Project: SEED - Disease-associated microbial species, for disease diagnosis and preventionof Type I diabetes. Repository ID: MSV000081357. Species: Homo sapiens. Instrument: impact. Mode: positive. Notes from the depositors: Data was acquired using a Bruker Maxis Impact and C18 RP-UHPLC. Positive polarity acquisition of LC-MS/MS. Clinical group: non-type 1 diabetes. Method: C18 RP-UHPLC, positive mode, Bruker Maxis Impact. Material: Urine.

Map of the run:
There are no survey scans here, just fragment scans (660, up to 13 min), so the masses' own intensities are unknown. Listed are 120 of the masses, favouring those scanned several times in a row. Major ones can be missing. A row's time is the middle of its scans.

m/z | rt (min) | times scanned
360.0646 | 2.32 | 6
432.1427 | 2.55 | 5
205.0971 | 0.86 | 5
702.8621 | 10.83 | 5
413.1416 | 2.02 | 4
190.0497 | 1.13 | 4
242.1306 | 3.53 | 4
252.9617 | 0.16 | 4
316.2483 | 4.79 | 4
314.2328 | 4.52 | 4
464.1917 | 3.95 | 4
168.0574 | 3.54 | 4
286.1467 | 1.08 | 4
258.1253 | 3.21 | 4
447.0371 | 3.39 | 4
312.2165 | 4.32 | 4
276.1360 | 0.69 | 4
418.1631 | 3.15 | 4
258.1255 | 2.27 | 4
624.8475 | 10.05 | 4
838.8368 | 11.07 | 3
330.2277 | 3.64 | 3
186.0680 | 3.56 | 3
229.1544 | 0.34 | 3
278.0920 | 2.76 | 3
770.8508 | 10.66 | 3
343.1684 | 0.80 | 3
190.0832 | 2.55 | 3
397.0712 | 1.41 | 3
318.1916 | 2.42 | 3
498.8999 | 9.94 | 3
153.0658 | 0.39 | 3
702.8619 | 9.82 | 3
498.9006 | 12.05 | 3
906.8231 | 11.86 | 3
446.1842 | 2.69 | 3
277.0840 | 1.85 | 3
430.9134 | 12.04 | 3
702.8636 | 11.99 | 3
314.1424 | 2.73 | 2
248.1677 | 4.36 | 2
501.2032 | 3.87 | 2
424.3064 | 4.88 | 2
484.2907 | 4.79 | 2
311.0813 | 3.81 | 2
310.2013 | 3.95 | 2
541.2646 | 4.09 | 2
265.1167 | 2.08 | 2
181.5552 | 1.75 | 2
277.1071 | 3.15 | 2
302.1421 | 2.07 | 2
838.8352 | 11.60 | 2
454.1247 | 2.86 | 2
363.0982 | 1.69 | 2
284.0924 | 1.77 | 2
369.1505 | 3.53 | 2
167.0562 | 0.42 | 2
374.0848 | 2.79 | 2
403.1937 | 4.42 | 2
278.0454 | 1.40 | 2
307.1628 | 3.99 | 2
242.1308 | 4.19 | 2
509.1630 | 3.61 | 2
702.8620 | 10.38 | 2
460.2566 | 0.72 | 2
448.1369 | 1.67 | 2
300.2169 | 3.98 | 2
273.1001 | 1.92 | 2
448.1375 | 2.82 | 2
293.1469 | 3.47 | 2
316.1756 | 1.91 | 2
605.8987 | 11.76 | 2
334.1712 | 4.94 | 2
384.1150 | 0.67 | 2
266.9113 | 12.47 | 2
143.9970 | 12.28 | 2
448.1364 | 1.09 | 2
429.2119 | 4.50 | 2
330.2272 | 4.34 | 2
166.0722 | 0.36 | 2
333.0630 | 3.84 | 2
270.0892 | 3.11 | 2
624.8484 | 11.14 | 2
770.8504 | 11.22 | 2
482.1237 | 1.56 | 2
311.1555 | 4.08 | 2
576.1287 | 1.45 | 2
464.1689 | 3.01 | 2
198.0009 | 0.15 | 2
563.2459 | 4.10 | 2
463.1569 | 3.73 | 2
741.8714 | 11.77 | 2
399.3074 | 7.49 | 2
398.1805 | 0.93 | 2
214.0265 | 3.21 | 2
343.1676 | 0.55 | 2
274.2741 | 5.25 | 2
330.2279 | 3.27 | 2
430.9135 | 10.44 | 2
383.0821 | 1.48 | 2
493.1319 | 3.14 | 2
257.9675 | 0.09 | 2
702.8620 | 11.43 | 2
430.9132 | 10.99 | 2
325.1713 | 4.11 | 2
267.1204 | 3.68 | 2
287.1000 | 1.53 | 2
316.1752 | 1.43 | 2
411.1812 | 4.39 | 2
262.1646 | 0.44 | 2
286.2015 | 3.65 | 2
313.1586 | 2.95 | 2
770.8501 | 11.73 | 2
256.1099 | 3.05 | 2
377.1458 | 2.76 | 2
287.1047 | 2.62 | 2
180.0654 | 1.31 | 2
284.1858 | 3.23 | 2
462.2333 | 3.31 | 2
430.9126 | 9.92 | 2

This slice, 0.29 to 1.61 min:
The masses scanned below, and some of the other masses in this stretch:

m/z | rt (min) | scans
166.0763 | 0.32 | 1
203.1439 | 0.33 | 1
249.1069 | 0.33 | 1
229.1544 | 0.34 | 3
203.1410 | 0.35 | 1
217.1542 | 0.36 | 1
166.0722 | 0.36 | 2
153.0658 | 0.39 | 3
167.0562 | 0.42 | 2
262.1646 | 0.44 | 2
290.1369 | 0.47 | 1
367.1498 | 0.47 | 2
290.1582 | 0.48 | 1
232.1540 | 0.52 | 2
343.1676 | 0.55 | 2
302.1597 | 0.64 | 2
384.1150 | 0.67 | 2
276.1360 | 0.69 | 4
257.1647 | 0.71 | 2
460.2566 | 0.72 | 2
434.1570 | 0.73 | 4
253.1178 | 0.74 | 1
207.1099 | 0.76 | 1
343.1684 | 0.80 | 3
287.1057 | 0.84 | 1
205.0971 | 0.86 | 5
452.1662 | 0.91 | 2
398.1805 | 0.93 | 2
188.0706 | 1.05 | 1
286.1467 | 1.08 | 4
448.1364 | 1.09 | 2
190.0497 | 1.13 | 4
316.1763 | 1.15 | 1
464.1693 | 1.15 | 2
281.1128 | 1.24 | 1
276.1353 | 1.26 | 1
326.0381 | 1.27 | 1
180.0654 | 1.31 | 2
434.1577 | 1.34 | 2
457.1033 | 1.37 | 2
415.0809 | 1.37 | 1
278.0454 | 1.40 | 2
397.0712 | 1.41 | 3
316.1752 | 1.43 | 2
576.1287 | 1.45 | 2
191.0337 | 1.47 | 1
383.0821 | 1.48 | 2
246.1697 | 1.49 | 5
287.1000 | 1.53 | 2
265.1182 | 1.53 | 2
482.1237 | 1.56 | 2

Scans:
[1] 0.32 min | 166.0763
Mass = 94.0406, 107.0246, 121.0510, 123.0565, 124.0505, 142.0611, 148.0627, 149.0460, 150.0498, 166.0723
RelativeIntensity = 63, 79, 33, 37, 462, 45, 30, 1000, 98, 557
Likely siloxane background ion.

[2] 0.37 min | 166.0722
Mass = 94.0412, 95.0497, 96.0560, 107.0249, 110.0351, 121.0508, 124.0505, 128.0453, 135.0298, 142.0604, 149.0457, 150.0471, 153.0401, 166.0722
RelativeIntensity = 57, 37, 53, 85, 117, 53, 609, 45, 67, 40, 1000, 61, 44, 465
Likely formula C6H7N5O ([M+H]+, ion C6H8N5O+).
Fragment ions: 166.0722 = precursor | 149.0457 = C6H5N4O+ loss of NH3 | 135.0298 = C5H3N4O+ loss of CH5N | 124.0505 = C5H6N3O+ loss of CH2N2 | 121.0508 = C5H5N4+ loss of CH3NO | 110.0351 = C4H4N3O+ loss of C2H4N2 | 107.0249 = C5H3N2O+ loss of CH5N3 | 96.0560 = C4H6N3+ loss of C2H2N2O
Ranked candidates for C6H7N5O [M+H]+: 7-MeG, Cn1cnc2nc(N)nc(O)c21: 0.34 | 1-Methylguanine, Cn1c(N)nc2nc[nH]c2c1=O: 0.05 | none of these: 0.61

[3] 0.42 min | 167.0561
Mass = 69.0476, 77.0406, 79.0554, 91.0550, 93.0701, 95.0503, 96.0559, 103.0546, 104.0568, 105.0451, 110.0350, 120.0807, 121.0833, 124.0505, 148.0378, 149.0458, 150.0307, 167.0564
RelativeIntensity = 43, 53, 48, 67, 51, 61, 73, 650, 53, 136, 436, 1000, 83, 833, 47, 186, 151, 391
Likely formula C6H6N4O2 ([M+H]+, ion C6H7N4O2+).

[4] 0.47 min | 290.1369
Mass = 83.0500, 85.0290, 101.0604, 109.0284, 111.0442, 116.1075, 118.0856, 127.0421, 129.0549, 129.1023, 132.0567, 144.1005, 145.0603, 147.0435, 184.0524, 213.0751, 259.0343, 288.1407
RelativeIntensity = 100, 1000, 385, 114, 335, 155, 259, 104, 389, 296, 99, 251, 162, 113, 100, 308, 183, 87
Fragments with one fitting formula: 129.1023 C6H13N2O+, 129.0549 C6H9O3+, 116.1075 C6H14NO+, 111.0442 C6H7O2+, 109.0284 C6H5O2+, 85.0290 C4H5O2+. No confident formula. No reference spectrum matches.

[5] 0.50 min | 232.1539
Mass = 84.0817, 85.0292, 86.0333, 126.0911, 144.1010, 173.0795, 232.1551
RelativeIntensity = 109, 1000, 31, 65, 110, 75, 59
Lipid: CAR 4:0 (C11H21NO4, [M+H]+).
Fragment ions: 232.1551 = precursor | 144.1010 = C7H14NO2+ loss of C4H8O2 | 126.0911 = C7H12NO+ | 85.0292 = C4H5O2+ | 84.0817 = C5H10N+

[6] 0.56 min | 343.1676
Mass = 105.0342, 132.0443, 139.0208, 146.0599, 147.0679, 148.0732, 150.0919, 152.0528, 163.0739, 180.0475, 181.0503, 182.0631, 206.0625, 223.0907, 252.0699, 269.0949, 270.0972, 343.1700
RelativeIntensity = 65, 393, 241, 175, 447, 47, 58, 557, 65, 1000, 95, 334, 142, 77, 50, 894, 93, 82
Likely formula C16H26N2O4S ([M+H]+, ion C16H27N2O4S+).
Fragment ions: 343.1700 = precursor | 269.0949 = C12H17N2O3S+ loss of C4H10O | 223.0907 = C11H15N2OS+ | 182.0631 = C9H12NOS+ | 180.0475 = C9H10NOS+ | 152.0528 = C8H10NS+ | 150.0919 = C9H12NO+ | 147.0679 = C9H9NO+• | 146.0599 = C9H8NO+ | 139.0208 = C7H7OS+ | 132.0443 = C8H6NO+ | 105.0342 = C7H5O+

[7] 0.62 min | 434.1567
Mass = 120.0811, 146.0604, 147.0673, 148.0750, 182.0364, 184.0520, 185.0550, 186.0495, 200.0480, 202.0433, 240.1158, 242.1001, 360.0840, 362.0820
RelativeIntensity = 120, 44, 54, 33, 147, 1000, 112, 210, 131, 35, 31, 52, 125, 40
Best ion formula, uncertain: C19H29ClNO8+.
Fragment ions: 360.0840 = C15H19ClNO7+ loss of C4H10O | 200.0480 = C9H11ClNO2+ | 184.0520 = C9H11ClNO+ | 182.0364 = C9H9ClNO+ | 146.0604 = C9H8NO+ | 120.0811 = C8H10N+

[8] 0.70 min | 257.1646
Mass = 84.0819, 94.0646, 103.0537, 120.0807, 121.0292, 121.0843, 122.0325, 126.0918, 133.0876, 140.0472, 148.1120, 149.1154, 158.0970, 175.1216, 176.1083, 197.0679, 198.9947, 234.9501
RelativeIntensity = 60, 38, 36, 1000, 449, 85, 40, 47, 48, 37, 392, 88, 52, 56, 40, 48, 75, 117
Likely formula C16H20N2O ([M+H]+, ion C16H21N2O+).
Fragment ions: 158.0970 = C11H12N+ loss of C5H9NO | 148.1120 = C10H14N+ | 126.0918 = C7H12NO+ | 120.0807 = C8H10N+
Ranked candidates for C16H20N2O [M+H]+: 2-[2-(4-aminophenyl)ethylamino]-1-phenylethanol, Nc1ccc(CCNCC(O)c2ccccc2)cc1: 0.40 | none of these: 0.60

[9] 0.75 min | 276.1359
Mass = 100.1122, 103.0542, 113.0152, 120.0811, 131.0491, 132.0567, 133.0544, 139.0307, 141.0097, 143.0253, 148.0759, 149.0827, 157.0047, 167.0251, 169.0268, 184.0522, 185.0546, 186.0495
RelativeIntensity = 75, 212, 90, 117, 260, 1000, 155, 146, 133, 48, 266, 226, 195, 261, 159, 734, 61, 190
Likely calcium adduct ion: CaC10H24N2O4+.

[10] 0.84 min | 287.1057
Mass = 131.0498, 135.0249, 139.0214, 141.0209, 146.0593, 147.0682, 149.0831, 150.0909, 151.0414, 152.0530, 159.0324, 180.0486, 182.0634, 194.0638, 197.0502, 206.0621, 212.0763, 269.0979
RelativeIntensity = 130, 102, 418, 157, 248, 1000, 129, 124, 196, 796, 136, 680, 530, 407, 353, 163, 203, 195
No confident formula. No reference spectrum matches.

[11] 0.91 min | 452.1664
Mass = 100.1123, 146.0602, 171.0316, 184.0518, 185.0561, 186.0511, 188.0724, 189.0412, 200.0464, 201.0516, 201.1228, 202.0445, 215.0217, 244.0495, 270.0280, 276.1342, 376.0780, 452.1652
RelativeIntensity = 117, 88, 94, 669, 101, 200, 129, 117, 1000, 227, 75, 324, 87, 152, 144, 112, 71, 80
Precursor loses C6H8O6 to 276.1342. Fragments with one fitting formula: 100.1123 C6H14N+. No confident formula. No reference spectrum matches.

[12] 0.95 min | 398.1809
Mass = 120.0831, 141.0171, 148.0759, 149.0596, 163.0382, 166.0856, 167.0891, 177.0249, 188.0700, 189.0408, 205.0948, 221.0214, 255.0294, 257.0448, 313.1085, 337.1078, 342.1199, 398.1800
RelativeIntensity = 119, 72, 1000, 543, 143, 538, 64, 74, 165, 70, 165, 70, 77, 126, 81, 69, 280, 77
The ion is C19H28NO8+.
Fragment ions: 398.1800 = precursor | 188.0700 = C11H10NO2+ | 166.0856 = C9H12NO2+ | 163.0382 = C9H7O3+ | 149.0596 = C9H9O2+ | 148.0759 = C9H10NO+
Ranked candidates for C19H29NO9 [M+H-H2O]+: CC(C)(C)NCC(O)c1ccc(OC2OC(C(=O)O)C(O)C(O)C2O)c(CO)c1: 0.14 | CC(C)(C)NCC(O)c1ccc(O)c(COC2OC(C(=O)O)C(O)C(O)C2O)c1 (in silico): 0.03 | none of these: 0.83

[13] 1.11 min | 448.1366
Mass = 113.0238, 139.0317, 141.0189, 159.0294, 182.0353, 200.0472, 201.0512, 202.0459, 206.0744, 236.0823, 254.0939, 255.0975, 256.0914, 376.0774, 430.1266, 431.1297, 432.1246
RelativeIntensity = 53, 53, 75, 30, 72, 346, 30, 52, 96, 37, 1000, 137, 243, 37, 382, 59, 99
Best ion formula, uncertain: C19H27ClNO9+.
Fragment ions: 430.1266 = C19H25ClNO8+ loss of H2O | 254.0939 = C13H17ClNO2+ | 200.0472 = C9H11ClNO2+ | 141.0189 = C6H5O4+ | 139.0317 = C8H8Cl+ | 113.0238 = C5H5O3+

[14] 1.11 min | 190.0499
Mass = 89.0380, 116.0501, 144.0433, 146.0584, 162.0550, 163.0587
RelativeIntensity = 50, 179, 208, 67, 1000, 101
[M+H]+ of C10H7NO3, probably Kynurenic acid, O=C(O)c1cc(=O)c2ccccc2[nH]1.
Fragment ions: 162.0550 = C9H8NO2+ loss of CO | 116.0501 = C8H6N+ loss of C2H2O3 | 89.0380 = C7H5+
Ranked candidates for C10H7NO3 [M+H]+: Kynurenic acid, O=C(O)c1cc(=O)c2ccccc2[nH]1: 0.79 | 8-hydroxy-2-quinolinecarboxylic acid, O=C(O)c1ccc2cccc(O)c2n1: 0.05 | none of these: 0.16

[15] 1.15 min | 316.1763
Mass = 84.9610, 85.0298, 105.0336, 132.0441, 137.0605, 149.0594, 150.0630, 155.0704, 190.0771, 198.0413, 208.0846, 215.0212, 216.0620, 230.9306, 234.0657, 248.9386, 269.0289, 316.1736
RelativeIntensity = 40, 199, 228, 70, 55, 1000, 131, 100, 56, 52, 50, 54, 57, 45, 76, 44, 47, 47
The ion is C15H26NO6+. A better scan would help confirm this.
Fragment ions: 316.1736 = precursor | 155.0704 = C8H11O3+ | 149.0594 = C9H9O2+ | 137.0605 = C8H9O2+ | 132.0441 = C8H6NO+ | 105.0336 = C7H5O+

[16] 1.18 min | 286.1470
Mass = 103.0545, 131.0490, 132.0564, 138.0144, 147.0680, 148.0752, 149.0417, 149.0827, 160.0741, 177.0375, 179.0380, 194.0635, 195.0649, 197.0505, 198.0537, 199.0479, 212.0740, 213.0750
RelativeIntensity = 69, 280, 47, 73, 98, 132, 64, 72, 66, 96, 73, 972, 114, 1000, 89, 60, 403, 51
Likely formula C14H23NO3S ([M+H]+, ion C14H24NO3S+).
Fragment ions: 212.0740 = C10H14NO2S+ loss of C4H10O | 197.0505 = C9H11NO2S+• | 149.0417 = C9H9S+ | 148.0752 = C9H10NO+ | 131.0490 = C9H7O+ | 103.0545 = C8H7+

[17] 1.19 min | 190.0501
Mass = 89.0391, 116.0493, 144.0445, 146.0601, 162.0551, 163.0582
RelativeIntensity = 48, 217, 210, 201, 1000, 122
[M+H]+ of C10H7NO3, probably Kynurenic acid, O=C(O)c1cc(=O)c2ccccc2[nH]1. Class: Quinolines and derivatives.
Fragment ions: 162.0551 = C9H8NO2+ loss of CO | 146.0601 = C9H8NO+ loss of CO2 | 144.0445 = C9H6NO+ loss of CH2O2 | 116.0493 = C8H6N+ loss of C2H2O3 | 89.0391 = C7H5+
Ranked candidates for C10H7NO3 [M+H]+: Kynurenic acid, O=C(O)c1cc(=O)c2ccccc2[nH]1: 0.78 | 8-hydroxy-2-quinolinecarboxylic acid, O=C(O)c1ccc2cccc(O)c2n1: 0.05 | none of these: 0.17

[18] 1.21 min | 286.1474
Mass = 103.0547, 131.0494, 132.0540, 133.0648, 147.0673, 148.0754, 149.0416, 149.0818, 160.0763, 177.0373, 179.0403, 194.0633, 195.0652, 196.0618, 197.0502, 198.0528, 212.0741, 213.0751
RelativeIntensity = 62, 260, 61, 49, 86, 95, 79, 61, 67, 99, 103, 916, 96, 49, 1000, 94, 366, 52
Likely formula C14H23NO3S ([M+H]+, ion C14H24NO3S+). A better scan would help confirm this.
Fragment ions: 212.0741 = C10H14NO2S+ loss of C4H10O | 197.0502 = C9H11NO2S+• | 149.0416 = C9H9S+ | 148.0754 = C9H10NO+ | 133.0648 = C9H9O+ | 131.0494 = C9H7O+ | 103.0547 = C8H7+

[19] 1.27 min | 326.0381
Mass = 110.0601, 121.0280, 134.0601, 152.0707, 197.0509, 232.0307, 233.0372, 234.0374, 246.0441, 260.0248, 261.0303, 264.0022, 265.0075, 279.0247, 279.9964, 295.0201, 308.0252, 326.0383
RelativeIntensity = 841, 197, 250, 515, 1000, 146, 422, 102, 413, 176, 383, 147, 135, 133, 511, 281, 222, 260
Likely formula C11H11N5O3S2 ([M+H]+, ion C11H12N5O3S2+).
Fragment ions: 326.0383 = precursor | 295.0201 = C10H9N5O2S2+• | 279.9964 = C9H6N5O2S2+ loss of C2H6O | 279.0247 = C10H9N5OS2+• | 246.0441 = C10H8N5OS+ loss of CH4O2S | 197.0509 = C9H11NO2S+• | 152.0707 = C8H10NO2+ | 134.0601 = C8H8NO+ | 121.0280 = C7H5O2+ | 110.0601 = C6H8NO+
Ranked candidates for C11H11N5O3S2 [M+H]+: Urothion, CSc1c(C(O)CO)sc2nc3nc(N)[nH]c(=O)c3nc12: 0.45 | none of these: 0.55

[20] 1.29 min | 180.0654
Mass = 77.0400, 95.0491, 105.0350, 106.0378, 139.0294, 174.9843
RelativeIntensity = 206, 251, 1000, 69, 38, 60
The ion is C9H10NO3+. A better scan would help confirm this.

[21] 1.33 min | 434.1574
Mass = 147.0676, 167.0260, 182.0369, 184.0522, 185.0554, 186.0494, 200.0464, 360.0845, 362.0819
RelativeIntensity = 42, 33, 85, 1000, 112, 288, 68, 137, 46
Best ion formula, uncertain: C19H29ClNO8+.
Fragment ions: 360.0845 = C15H19ClNO7+ loss of C4H10O | 200.0464 = C9H11ClNO2+ | 184.0522 = C9H11ClNO+ | 182.0369 = C9H9ClNO+

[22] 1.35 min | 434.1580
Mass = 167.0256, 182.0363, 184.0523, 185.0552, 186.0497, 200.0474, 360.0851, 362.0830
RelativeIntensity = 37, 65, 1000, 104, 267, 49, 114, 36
Best ion formula, uncertain: C19H29ClNO8+.
Fragment ions: 360.0851 = C15H19ClNO7+ loss of C4H10O | 200.0474 = C9H11ClNO2+ | 184.0523 = C9H11ClNO+ | 182.0363 = C9H9ClNO+

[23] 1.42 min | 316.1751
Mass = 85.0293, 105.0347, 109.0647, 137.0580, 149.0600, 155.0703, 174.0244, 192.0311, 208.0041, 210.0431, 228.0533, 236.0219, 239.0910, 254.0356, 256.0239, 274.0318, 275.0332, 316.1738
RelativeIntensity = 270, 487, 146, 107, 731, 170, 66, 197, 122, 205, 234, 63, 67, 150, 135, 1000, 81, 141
The ion is C15H26NO6+. A better scan would help confirm this. Some main peaks are unassigned, so the spectrum may be mixed.

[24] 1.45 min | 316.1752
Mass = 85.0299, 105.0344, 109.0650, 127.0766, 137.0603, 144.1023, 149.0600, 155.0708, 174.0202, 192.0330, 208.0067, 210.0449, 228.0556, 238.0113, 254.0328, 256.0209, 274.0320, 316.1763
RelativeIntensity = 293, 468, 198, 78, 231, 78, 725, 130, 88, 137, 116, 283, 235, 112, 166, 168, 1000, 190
The ion is C15H26NO6+. A better scan would help confirm this.

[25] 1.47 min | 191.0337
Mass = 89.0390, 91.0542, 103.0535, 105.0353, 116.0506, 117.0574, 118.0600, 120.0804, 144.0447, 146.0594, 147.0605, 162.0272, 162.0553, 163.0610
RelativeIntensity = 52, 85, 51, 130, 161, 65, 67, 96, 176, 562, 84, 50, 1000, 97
Best ion formula, uncertain: C10H7O4+. Another ion of the same compound would help confirm this. Some main peaks are unassigned, so the spectrum may be mixed.

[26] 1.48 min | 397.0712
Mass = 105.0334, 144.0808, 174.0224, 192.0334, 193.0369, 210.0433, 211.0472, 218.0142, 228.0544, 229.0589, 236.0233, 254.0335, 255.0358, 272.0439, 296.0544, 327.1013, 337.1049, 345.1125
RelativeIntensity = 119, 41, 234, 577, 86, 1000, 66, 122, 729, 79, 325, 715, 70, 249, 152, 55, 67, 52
No confident formula. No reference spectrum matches.

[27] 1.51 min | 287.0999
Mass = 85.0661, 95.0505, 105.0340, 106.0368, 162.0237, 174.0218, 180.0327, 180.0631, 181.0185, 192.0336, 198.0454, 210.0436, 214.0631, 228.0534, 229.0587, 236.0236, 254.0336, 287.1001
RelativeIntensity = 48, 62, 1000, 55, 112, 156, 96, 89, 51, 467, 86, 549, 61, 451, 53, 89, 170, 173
Best structure, with high confidence: Phenylacetylglutamine, NC(=O)CCC(NC(=O)Cc1ccccc1)C(=O)O (C13H16N2O4, [M+Na]+). Some main peaks are unassigned, so the spectrum may be mixed.

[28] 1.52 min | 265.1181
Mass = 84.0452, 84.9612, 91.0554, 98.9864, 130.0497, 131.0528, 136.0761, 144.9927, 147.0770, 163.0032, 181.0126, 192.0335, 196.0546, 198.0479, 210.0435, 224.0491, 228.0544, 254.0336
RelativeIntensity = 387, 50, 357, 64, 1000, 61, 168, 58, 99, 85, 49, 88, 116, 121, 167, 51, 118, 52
Appears at about the same time as scan 27, and the two masses fit one molecule, C13H16N2O4, as [M+Na]+ there and [M+H]+ here. [M+H]+ of C13H16N2O4, probably Phenylacetylglutamine, NC(=O)CCC(NC(=O)Cc1ccccc1)C(=O)O. Class: Carboxylic acids and derivatives.
Fragment ions: 147.0770 = C5H11N2O3+ | 136.0761 = C8H10NO+ | 130.0497 = C5H8NO3+ | 84.0452 = C4H6NO+
Ranked candidates for C13H16N2O4 [M+H]+: Phenylacetylglutamine, NC(=O)CCC(NC(=O)Cc1ccccc1)C(=O)O: 0.77 | none of these: 0.23

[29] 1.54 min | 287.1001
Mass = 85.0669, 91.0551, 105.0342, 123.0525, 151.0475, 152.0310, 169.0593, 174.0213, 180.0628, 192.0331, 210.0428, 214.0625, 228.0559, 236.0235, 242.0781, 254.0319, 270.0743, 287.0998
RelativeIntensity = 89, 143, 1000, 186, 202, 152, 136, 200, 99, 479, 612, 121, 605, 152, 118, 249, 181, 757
[M+Na]+ of C13H16N2O4, probably Phenylacetylglutamine, NC(=O)CCC(NC(=O)Cc1ccccc1)C(=O)O.

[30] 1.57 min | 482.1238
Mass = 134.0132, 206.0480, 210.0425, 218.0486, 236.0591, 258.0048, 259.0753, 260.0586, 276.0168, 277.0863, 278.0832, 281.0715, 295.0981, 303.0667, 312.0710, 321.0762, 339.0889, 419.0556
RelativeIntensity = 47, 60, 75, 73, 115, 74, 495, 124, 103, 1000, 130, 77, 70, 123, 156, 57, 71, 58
Candidate ion formulas, none certain: C23H25NNaO7S+ 0.18. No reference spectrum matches.

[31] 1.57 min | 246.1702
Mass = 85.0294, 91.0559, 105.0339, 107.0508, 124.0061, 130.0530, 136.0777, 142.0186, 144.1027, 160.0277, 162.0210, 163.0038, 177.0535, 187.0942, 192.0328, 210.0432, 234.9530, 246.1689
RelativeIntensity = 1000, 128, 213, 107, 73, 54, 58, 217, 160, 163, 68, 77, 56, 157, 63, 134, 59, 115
Best ion formula, uncertain: C12H24NO4+.
Fragment ions: 246.1689 = precursor | 144.1027 = C7H14NO2+ | 105.0339 = C7H5O+ | 85.0294 = C4H5O2+

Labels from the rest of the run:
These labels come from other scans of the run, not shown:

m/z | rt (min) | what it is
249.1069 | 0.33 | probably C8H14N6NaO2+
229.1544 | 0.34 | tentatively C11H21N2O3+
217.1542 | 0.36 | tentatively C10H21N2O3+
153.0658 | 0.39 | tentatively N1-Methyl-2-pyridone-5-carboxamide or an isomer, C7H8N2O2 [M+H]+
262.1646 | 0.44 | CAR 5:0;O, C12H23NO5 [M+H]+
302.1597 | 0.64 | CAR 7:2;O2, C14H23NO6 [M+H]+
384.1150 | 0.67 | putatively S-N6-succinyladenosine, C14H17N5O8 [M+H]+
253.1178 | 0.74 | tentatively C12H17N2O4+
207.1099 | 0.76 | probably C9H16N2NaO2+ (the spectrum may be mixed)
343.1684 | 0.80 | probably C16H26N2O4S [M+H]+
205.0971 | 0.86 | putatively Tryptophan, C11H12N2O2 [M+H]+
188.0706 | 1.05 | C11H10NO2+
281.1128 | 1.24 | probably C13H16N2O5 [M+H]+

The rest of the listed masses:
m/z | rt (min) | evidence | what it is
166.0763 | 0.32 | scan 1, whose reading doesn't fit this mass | unknown
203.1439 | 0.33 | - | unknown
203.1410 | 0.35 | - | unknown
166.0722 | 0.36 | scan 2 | probably C6H7N5O [M+H]+
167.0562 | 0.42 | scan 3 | probably C6H6N4O2 [M+H]+
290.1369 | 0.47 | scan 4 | unknown
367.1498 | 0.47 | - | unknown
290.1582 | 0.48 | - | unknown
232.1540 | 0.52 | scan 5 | CAR 4:0, C11H21NO4 [M+H]+
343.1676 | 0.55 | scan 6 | probably C16H26N2O4S [M+H]+
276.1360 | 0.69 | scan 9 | probably a calcium adduct ion
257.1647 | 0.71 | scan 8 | probably C16H20N2O [M+H]+
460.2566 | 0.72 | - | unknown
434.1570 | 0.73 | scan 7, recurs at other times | tentatively C19H29ClNO8+ (perhaps background, or a peak's tail)
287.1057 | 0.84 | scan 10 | unknown
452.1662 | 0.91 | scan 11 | unknown
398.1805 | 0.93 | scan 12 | C19H28NO8+
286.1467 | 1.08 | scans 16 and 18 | probably C14H23NO3S [M+H]+
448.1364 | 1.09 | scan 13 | tentatively C19H27ClNO9+
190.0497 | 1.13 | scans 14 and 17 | likely Kynurenic acid, C10H7NO3 [M+H]+
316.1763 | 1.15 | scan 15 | probably C15H26NO6+
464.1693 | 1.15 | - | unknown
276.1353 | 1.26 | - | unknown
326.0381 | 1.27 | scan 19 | probably C11H11N5O3S2 [M+H]+
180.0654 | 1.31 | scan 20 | probably C9H10NO3+
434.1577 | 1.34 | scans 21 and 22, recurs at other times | tentatively C19H29ClNO8+ (perhaps background, or a peak's tail)
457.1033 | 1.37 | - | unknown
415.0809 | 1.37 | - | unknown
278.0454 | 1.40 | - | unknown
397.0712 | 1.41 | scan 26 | unknown
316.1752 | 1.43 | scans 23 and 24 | probably C15H26NO6+ (the spectrum may be mixed)
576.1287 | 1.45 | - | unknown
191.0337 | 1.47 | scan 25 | tentatively C10H7O4+ (the spectrum may be mixed)
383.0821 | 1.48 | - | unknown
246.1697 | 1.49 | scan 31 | tentatively C12H24NO4+
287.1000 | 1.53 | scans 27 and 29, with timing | probably [M+Na]+ of the molecule that gives 265.1182 (likely Phenylacetylglutamine)
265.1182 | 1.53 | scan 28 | likely Phenylacetylglutamine, C13H16N2O4 [M+H]+
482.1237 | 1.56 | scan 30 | unknown

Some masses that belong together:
- At 1.53 min, 2 masses probably come from one molecule, likely Phenylacetylglutamine (C13H16N2O4): 265.1182 [M+H]+ and 287.1000 [M+Na]+.